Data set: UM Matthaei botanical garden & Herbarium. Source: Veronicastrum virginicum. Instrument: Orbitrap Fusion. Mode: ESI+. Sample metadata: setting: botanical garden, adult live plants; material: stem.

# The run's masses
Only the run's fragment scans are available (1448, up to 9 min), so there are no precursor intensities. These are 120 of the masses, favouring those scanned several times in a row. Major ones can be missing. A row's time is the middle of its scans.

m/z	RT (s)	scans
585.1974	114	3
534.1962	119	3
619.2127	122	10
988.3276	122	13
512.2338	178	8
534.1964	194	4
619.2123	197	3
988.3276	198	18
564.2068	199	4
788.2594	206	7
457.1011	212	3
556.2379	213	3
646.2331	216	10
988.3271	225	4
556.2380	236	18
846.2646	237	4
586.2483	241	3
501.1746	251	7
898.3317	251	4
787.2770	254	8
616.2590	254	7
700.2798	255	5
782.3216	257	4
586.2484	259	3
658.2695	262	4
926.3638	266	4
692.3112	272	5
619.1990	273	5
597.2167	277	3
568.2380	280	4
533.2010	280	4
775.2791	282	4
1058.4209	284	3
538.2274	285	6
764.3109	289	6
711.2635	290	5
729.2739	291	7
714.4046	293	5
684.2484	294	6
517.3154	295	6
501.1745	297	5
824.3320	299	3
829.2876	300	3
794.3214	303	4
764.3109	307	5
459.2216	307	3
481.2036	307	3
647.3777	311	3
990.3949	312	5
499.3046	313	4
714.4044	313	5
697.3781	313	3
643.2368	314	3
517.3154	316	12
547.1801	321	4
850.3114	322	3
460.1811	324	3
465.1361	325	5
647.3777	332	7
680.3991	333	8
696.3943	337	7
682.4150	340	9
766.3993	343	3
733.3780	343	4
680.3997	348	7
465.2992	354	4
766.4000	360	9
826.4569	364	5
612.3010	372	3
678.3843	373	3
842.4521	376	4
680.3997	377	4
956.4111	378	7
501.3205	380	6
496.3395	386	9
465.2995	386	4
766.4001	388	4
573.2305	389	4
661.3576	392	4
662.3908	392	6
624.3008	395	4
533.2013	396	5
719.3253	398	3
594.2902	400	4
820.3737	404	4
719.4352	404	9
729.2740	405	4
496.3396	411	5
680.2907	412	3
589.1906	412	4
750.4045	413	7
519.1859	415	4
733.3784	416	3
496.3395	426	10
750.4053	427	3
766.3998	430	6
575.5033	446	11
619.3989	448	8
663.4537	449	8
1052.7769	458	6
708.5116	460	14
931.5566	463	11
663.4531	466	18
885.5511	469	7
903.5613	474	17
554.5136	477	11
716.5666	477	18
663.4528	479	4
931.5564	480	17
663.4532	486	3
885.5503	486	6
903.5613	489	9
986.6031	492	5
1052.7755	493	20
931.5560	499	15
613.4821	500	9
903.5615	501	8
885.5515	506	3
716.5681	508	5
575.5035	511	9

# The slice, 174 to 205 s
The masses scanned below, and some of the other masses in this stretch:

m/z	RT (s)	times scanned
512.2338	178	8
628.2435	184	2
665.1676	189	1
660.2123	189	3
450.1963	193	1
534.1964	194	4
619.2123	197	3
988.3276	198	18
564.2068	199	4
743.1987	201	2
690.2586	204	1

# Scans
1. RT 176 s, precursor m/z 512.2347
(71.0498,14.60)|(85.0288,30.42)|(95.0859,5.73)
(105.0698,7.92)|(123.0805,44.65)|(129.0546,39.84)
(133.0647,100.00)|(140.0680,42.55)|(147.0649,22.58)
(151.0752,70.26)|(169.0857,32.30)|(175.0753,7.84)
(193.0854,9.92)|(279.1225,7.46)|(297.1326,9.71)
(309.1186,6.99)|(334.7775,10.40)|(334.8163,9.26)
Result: Likely formula C21H34O13 ([M+NH4]+, ion C21H38NO13+). Estimated probability 0.99.
Peaks:
- 309.1186 C12H21O9+
- 279.1225 C15H19O5+
- 193.0854 C11H13O3+
- 175.0753 C11H11O2+
- 169.0857 C9H13O3+
- 151.0752 C9H11O2+
- 147.0649 C6H11O4+
- 133.0647 C9H9O+
- 129.0546 C6H9O3+
- 123.0805 C8H11O+
- 105.0698 C8H9+
- 95.0859 C7H11+
- 85.0288 C4H5O2+
- 71.0498 C4H7O+

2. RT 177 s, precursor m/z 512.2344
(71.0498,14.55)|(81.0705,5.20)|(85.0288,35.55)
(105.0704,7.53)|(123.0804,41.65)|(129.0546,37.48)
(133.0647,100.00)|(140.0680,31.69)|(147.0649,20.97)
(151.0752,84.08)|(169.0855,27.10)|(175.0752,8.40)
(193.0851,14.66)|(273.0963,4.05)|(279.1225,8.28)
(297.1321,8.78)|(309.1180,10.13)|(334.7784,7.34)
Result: Likely formula C21H34O13 ([M+NH4]+, ion C21H38NO13+). Estimated probability 0.99. Likely class: Prenol lipids.
Peaks:
- 309.1180 C12H21O9+
- 279.1225 C15H19O5+
- 273.0963 C12H17O7+
- 193.0851 C11H13O3+
- 175.0752 C11H11O2+
- 169.0855 C9H13O3+
- 151.0752 C9H11O2+
- 147.0649 C6H11O4+
- 133.0647 C9H9O+
- 129.0546 C6H9O3+
- 123.0804 C8H11O+
- 105.0704 C8H9+
- 85.0288 C4H5O2+
- 81.0705 C6H9+
- 71.0498 C4H7O+

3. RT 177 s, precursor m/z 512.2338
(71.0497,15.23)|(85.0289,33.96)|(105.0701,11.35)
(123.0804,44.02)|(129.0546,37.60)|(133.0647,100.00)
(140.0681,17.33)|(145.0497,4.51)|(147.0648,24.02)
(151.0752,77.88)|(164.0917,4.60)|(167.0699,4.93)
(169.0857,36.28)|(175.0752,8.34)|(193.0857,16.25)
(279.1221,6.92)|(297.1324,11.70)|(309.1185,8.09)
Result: Likely formula C21H34O13 ([M+NH4]+, ion C21H38NO13+). Estimated probability 0.99. Likely class: Prenol lipids.
Peaks:
- 309.1185 C12H21O9+
- 279.1221 C15H19O5+
- 193.0857 C11H13O3+
- 175.0752 C11H11O2+
- 169.0857 C9H13O3+
- 167.0699 C9H11O3+
- 164.0917 C6H14NO4+
- 151.0752 C9H11O2+
- 147.0648 C6H11O4+
- 145.0497 C6H9O4+
- 133.0647 C9H9O+
- 129.0546 C6H9O3+
- 123.0804 C8H11O+
- 105.0701 C8H9+
- 85.0289 C4H5O2+
- 71.0497 C4H7O+

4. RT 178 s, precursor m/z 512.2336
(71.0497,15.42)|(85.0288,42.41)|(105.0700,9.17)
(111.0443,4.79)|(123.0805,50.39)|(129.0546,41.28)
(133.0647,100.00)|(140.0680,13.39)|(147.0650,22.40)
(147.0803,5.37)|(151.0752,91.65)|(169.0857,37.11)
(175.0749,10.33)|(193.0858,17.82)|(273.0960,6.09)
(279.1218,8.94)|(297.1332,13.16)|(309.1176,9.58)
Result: Likely formula C21H34O13 ([M+NH4]+, ion C21H38NO13+). Estimated probability 0.99. Likely class: Prenol lipids.
Peaks:
- 309.1176 C12H21O9+
- 279.1218 C15H19O5+
- 273.0960 C12H17O7+
- 193.0858 C11H13O3+
- 175.0749 C11H11O2+
- 169.0857 C9H13O3+
- 151.0752 C9H11O2+
- 147.0803 C10H11O+
- 147.0650 C6H11O4+
- 133.0647 C9H9O+
- 129.0546 C6H9O3+
- 123.0805 C8H11O+
- 111.0443 C6H7O2+
- 105.0700 C8H9+
- 85.0288 C4H5O2+
- 71.0497 C4H7O+

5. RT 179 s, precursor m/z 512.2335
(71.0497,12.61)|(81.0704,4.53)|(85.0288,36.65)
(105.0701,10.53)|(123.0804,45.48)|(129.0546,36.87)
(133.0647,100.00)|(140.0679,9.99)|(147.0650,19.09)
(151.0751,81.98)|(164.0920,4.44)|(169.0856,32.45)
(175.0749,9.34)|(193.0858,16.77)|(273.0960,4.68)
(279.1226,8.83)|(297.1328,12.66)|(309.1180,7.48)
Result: Likely formula C21H34O13 ([M+NH4]+, ion C21H38NO13+). Estimated probability 0.99. Likely class: Prenol lipids.
Peaks:
- 309.1180 C12H21O9+
- 279.1226 C15H19O5+
- 273.0960 C12H17O7+
- 193.0858 C11H13O3+
- 175.0749 C11H11O2+
- 169.0856 C9H13O3+
- 164.0920 C6H14NO4+
- 151.0751 C9H11O2+
- 147.0650 C6H11O4+
- 133.0647 C9H9O+
- 129.0546 C6H9O3+
- 123.0804 C8H11O+
- 105.0701 C8H9+
- 85.0288 C4H5O2+
- 81.0704 C6H9+
- 71.0497 C4H7O+

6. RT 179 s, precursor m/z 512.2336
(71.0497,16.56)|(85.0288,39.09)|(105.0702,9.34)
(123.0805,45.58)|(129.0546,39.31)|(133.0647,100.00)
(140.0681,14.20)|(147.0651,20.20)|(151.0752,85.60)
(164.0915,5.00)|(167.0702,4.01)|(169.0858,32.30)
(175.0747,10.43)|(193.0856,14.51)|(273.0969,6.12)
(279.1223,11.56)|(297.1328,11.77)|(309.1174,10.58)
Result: Likely formula C21H34O13 ([M+NH4]+, ion C21H38NO13+). Estimated probability 0.99. Likely class: Prenol lipids.
Peaks:
- 309.1174 C12H21O9+
- 279.1223 C15H19O5+
- 273.0969 C12H17O7+
- 193.0856 C11H13O3+
- 175.0747 C11H11O2+
- 169.0858 C9H13O3+
- 167.0702 C9H11O3+
- 164.0915 C6H14NO4+
- 151.0752 C9H11O2+
- 147.0651 C6H11O4+
- 133.0647 C9H9O+
- 129.0546 C6H9O3+
- 123.0805 C8H11O+
- 105.0702 C8H9+
- 85.0288 C4H5O2+
- 71.0497 C4H7O+

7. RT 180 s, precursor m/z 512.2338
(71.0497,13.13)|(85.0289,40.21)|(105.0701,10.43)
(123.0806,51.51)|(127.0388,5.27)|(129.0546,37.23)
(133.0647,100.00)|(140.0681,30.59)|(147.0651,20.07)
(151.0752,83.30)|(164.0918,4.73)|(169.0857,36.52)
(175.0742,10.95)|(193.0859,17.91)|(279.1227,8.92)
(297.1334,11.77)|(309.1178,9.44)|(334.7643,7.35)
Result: Likely formula C21H34O13 ([M+NH4]+, ion C21H38NO13+). Estimated probability 0.99. Likely class: Prenol lipids.
Peaks:
- 309.1178 C12H21O9+
- 279.1227 C15H19O5+
- 193.0859 C11H13O3+
- 169.0857 C9H13O3+
- 164.0918 C6H14NO4+
- 151.0752 C9H11O2+
- 147.0651 C6H11O4+
- 133.0647 C9H9O+
- 129.0546 C6H9O3+
- 127.0388 C6H7O3+
- 123.0806 C8H11O+
- 105.0701 C8H9+
- 85.0289 C4H5O2+
- 71.0497 C4H7O+

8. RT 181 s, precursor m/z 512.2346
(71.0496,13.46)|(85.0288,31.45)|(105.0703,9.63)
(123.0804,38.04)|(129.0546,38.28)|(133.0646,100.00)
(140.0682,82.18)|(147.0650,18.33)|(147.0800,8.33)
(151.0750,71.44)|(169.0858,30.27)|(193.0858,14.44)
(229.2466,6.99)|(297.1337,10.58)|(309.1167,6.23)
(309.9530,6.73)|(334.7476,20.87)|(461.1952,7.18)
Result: Likely formula C21H34O13 ([M+NH4]+, ion C21H38NO13+). Estimated probability 0.97.
Peaks:
- 309.1167 C12H21O9+
- 193.0858 C11H13O3+
- 169.0858 C9H13O3+
- 151.0750 C9H11O2+
- 147.0800 C10H11O+
- 147.0650 C6H11O4+
- 133.0646 C9H9O+
- 129.0546 C6H9O3+
- 123.0804 C8H11O+
- 105.0703 C8H9+
- 85.0288 C4H5O2+
- 71.0496 C4H7O+

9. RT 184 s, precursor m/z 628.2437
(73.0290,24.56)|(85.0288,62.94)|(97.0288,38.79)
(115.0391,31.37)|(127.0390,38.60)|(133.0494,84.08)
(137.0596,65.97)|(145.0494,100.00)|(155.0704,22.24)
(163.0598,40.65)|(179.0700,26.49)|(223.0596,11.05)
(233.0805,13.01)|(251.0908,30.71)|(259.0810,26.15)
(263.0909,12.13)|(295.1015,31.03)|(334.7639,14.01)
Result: Likely formula C25H38O17 ([M+NH4]+, ion C25H42NO17+). Estimated probability 1.00.
Peaks:
- 295.1015 C11H19O9+
- 263.0909 C14H15O5+
- 259.0810 C11H15O7+
- 251.0908 C13H15O5+
- 233.0805 C13H13O4+
- 223.0596 C11H11O5+
- 179.0700 C10H11O3+
- 163.0598 C6H11O5+
- 155.0704 C8H11O3+
- 145.0494 C6H9O4+
- 137.0596 C8H9O2+
- 133.0494 C5H9O4+
- 127.0390 C6H7O3+
- 115.0391 C5H7O3+
- 97.0288 C5H5O2+
- 85.0288 C4H5O2+
- 73.0290 C3H5O2+

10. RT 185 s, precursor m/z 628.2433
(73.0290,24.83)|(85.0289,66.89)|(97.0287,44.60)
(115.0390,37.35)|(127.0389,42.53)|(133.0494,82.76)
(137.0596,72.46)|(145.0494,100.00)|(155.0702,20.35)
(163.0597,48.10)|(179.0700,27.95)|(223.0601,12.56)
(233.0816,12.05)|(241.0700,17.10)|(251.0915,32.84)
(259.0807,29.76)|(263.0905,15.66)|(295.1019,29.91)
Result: Likely formula C25H38O17 ([M+NH4]+, ion C25H42NO17+). Estimated probability 1.00.
Peaks:
- 295.1019 C11H19O9+
- 263.0905 C14H15O5+
- 259.0807 C11H15O7+
- 251.0915 C13H15O5+
- 241.0700 C11H13O6+
- 233.0816 C13H13O4+
- 223.0601 C11H11O5+
- 179.0700 C10H11O3+
- 163.0597 C6H11O5+
- 155.0702 C8H11O3+
- 145.0494 C6H9O4+
- 137.0596 C8H9O2+
- 133.0494 C5H9O4+
- 127.0389 C6H7O3+
- 115.0390 C5H7O3+
- 97.0287 C5H5O2+
- 85.0289 C4H5O2+
- 73.0290 C3H5O2+

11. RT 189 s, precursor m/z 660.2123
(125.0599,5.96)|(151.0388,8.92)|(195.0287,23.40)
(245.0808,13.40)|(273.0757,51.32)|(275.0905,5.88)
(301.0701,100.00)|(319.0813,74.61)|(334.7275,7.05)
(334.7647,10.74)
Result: Likely formula C28H34O17 ([M+NH4]+, ion C28H38NO17+). Estimated probability 0.96.
Peaks:
- 319.0813 C16H15O7+
- 301.0701 C16H13O6+
- 275.0905 C15H15O5+
- 273.0757 C15H13O5+
- 245.0808 C14H13O4+
- 195.0287 C9H7O5+
- 151.0388 C8H7O3+
- 125.0599 C7H9O2+

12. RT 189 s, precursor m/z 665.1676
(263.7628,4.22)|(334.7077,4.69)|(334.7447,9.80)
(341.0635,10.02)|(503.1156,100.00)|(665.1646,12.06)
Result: Appears at about the same time as scan 11, and the two masses fit one molecule, C28H34O17, as [M+NH4]+ there and [M+Na]+ here. So this ion is probably C28H34NaO17+.
Peaks:
- 665.1646 C28H34NaO17+ (precursor)
- 503.1156 C22H24NaO12+ (loss of C6H10O5)
- 341.0635 C16H14NaO7+

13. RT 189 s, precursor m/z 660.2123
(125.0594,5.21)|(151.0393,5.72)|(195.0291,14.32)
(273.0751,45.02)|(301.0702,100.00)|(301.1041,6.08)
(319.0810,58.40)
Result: Likely formula C28H34O17 ([M+NH4]+, ion C28H38NO17+). Estimated probability 0.97.
Peaks:
- 319.0810 C16H15O7+
- 301.0702 C16H13O6+
- 273.0751 C15H13O5+
- 195.0291 C9H7O5+
- 151.0393 C8H7O3+
- 125.0594 C7H9O2+

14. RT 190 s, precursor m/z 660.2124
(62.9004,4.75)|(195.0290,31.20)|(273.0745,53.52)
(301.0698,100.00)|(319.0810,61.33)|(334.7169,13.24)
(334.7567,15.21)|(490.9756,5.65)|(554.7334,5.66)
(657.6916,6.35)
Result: Ion formula probably C28H38NO17+. Another ion of the same compound would help confirm this. Estimated probability 0.83.
Peaks:
- 319.0810 C16H15O7+
- 301.0698 C16H13O6+
- 195.0290 C9H7O5+

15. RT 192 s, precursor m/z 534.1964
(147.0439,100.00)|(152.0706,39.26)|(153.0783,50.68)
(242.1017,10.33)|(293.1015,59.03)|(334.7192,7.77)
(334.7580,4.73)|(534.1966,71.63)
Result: Tentative formulas, best first: C26H32NO11+ 0.70. Assuming C26H32NO11+: assigned ions: 293.1015 C15H17O6+, 242.1017 C11H16NO5+, 152.0706 C8H10NO2+, 147.0439 C9H7O2+. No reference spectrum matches.

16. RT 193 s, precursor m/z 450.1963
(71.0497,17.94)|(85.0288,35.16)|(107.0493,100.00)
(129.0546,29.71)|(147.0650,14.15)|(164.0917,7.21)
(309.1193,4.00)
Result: Likely formula C19H28O11 ([M+NH4]+, ion C19H32NO11+). Estimated probability 1.00. Likely class: Organooxygen compounds.
Peaks:
- 309.1193 C12H21O9+ (loss of C7H11NO2)
- 164.0917 C6H14NO4+
- 147.0650 C6H11O4+
- 129.0546 C6H9O3+
- 107.0493 C7H7O+
- 85.0288 C4H5O2+
- 71.0497 C4H7O+

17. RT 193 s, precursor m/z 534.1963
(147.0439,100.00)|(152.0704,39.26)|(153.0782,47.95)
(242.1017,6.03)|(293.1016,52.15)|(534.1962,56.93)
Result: Tentative formulas, best first: C26H32NO11+ 0.84. Assuming C26H32NO11+: fragments: 293.1016 C15H17O6+, 242.1017 C11H16NO5+, 152.0704 C8H10NO2+, 147.0439 C9H7O2+. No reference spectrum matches.

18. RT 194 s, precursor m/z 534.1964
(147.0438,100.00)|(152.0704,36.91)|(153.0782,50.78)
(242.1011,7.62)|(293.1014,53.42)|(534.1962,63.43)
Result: Tentative formulas, best first: C26H32NO11+ 0.81. Assuming C26H32NO11+: fragments: 293.1014 C15H17O6+, 152.0704 C8H10NO2+, 147.0438 C9H7O2+. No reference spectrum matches.

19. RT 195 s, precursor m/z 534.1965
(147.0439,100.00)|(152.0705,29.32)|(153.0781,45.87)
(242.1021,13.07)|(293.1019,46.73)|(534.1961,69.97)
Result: Tentative formulas, best first: C26H32NO11+ 0.81. Assuming C26H32NO11+: fragments: 293.1019 C15H17O6+, 242.1021 C11H16NO5+, 152.0705 C8H10NO2+, 147.0439 C9H7O2+. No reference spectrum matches.

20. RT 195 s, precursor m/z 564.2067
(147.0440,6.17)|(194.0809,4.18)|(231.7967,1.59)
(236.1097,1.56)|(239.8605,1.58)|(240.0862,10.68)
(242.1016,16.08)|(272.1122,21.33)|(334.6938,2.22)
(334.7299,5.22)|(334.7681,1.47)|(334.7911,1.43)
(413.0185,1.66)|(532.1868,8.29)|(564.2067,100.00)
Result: Ion formula probably C27H34NO12+. A better scan would help confirm this. Estimated probability 0.74.
Peaks:
- 564.2067 C27H34NO12+ (precursor)
- 272.1122 C12H18NO6+
- 242.1016 C11H16NO5+
- 240.0862 C11H14NO5+
- 194.0809 C10H12NO3+
- 147.0440 C9H7O2+

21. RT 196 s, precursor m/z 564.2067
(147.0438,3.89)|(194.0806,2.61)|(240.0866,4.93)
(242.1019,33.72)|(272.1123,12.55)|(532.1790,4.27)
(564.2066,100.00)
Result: Ion formula probably C27H34NO12+. A better scan would help confirm this. Estimated probability 0.73.
Peaks:
- 564.2066 C27H34NO12+ (precursor)
- 272.1123 C12H18NO6+
- 242.1019 C11H16NO5+
- 240.0866 C11H14NO5+
- 194.0806 C10H12NO3+
- 147.0438 C9H7O2+

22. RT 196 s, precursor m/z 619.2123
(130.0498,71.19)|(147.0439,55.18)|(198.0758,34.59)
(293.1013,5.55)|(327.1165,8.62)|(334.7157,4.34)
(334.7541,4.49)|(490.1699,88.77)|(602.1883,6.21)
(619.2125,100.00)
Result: Ion formula probably C29H35N2O13+. Estimated probability 0.81.
Peaks:
- 619.2125 C29H35N2O13+ (precursor)
- 602.1883 C29H32NO13+ (loss of NH3)
- 490.1699 C24H28NO10+ (loss of C5H7NO3)
- 327.1165 C26H15+
- 293.1013 C15H17O6+
- 198.0758 C9H12NO4+
- 147.0439 C9H7O2+
- 130.0498 C5H8NO3+

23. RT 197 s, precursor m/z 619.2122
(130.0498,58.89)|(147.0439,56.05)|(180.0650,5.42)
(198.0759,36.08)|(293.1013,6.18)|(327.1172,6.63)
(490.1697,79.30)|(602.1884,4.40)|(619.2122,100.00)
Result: Ion formula probably C29H35N2O13+. Estimated probability 0.81. Likely class: Carboxylic acids and derivatives.
Peaks:
- 619.2122 C29H35N2O13+ (precursor)
- 602.1884 C29H32NO13+ (loss of NH3)
- 490.1697 C24H28NO10+ (loss of C5H7NO3)
- 327.1172 C26H15+
- 293.1013 C15H17O6+
- 198.0759 C9H12NO4+
- 180.0650 C9H10NO3+
- 147.0439 C9H7O2+
- 130.0498 C5H8NO3+

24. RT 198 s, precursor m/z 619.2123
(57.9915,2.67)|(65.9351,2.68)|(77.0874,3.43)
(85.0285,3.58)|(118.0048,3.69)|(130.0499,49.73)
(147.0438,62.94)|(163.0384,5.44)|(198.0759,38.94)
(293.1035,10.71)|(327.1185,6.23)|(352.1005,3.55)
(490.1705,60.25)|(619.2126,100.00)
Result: Ion formula probably C29H35N2O13+. Estimated probability 0.81. Likely class: Carboxylic acids and derivatives.
Peaks:
- 619.2126 C29H35N2O13+ (precursor)
- 490.1705 C24H28NO10+ (loss of C5H7NO3)
- 293.1035 C15H17O6+
- 198.0759 C9H12NO4+
- 163.0384 C9H7O3+
- 147.0438 C9H7O2+
- 130.0499 C5H8NO3+
- 85.0285 C4H5O2+
- 57.9915 CNO2+

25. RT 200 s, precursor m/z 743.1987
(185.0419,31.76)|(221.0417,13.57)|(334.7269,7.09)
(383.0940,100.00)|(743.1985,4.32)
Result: Composition C30H40NaO20+; not identified further. Estimated probability 0.97.
Peaks:
- 743.1985 C30H40NaO20+ (precursor)
- 383.0940 C15H20NaO10+
- 221.0417 C9H10NaO5+
- 185.0419 C6H10NaO5+

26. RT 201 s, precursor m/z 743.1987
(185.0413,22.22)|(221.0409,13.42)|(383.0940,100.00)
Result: Ion formula probably C30H40NaO20+. Estimated probability 0.90.
Peaks:
- 383.0940 C15H20NaO10+
- 185.0413 C6H10NaO5+

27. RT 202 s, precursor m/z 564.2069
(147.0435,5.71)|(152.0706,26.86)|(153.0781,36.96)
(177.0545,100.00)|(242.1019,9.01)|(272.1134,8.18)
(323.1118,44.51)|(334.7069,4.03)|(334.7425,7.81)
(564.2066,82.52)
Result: Ion formula probably C27H34NO12+. Estimated probability 0.75.
Peaks:
- 564.2066 C27H34NO12+ (precursor)
- 323.1118 C16H19O7+
- 272.1134 C12H18NO6+
- 242.1019 C11H16NO5+
- 177.0545 C10H9O3+
- 153.0781 C8H11NO2+•
- 152.0706 C8H10NO2+
- 147.0435 C9H7O2+

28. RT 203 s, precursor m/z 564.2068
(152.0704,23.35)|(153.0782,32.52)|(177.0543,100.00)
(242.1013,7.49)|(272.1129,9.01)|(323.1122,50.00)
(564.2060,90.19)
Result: Ion formula probably C27H34NO12+. Estimated probability 0.75.
Peaks:
- 564.2060 C27H34NO12+ (precursor)
- 323.1122 C16H19O7+
- 272.1129 C12H18NO6+
- 242.1013 C11H16NO5+
- 177.0543 C10H9O3+
- 153.0782 C8H11NO2+•
- 152.0704 C8H10NO2+

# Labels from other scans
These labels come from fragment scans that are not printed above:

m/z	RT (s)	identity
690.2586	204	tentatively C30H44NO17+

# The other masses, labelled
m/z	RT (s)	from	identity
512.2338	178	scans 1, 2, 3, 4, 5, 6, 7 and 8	probably C21H34O13 [M+NH4]+
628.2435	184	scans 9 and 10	probably C25H38O17 [M+NH4]+
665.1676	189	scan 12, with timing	probably [M+Na]+ of the molecule that gives 660.2123 (C28H34O17)
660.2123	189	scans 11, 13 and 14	probably C28H34O17 [M+NH4]+
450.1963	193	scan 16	probably C19H28O11 [M+NH4]+
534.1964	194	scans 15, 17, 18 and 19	unassigned
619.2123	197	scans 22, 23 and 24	tentatively C29H35N2O13+
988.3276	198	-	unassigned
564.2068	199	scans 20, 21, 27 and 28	tentatively C27H34NO12+
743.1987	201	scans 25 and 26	C30H40NaO20+

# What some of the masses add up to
- At 189 s, 2 masses probably come from one molecule, C28H34O17: 660.2123 [M+NH4]+ and 665.1676 [M+Na]+.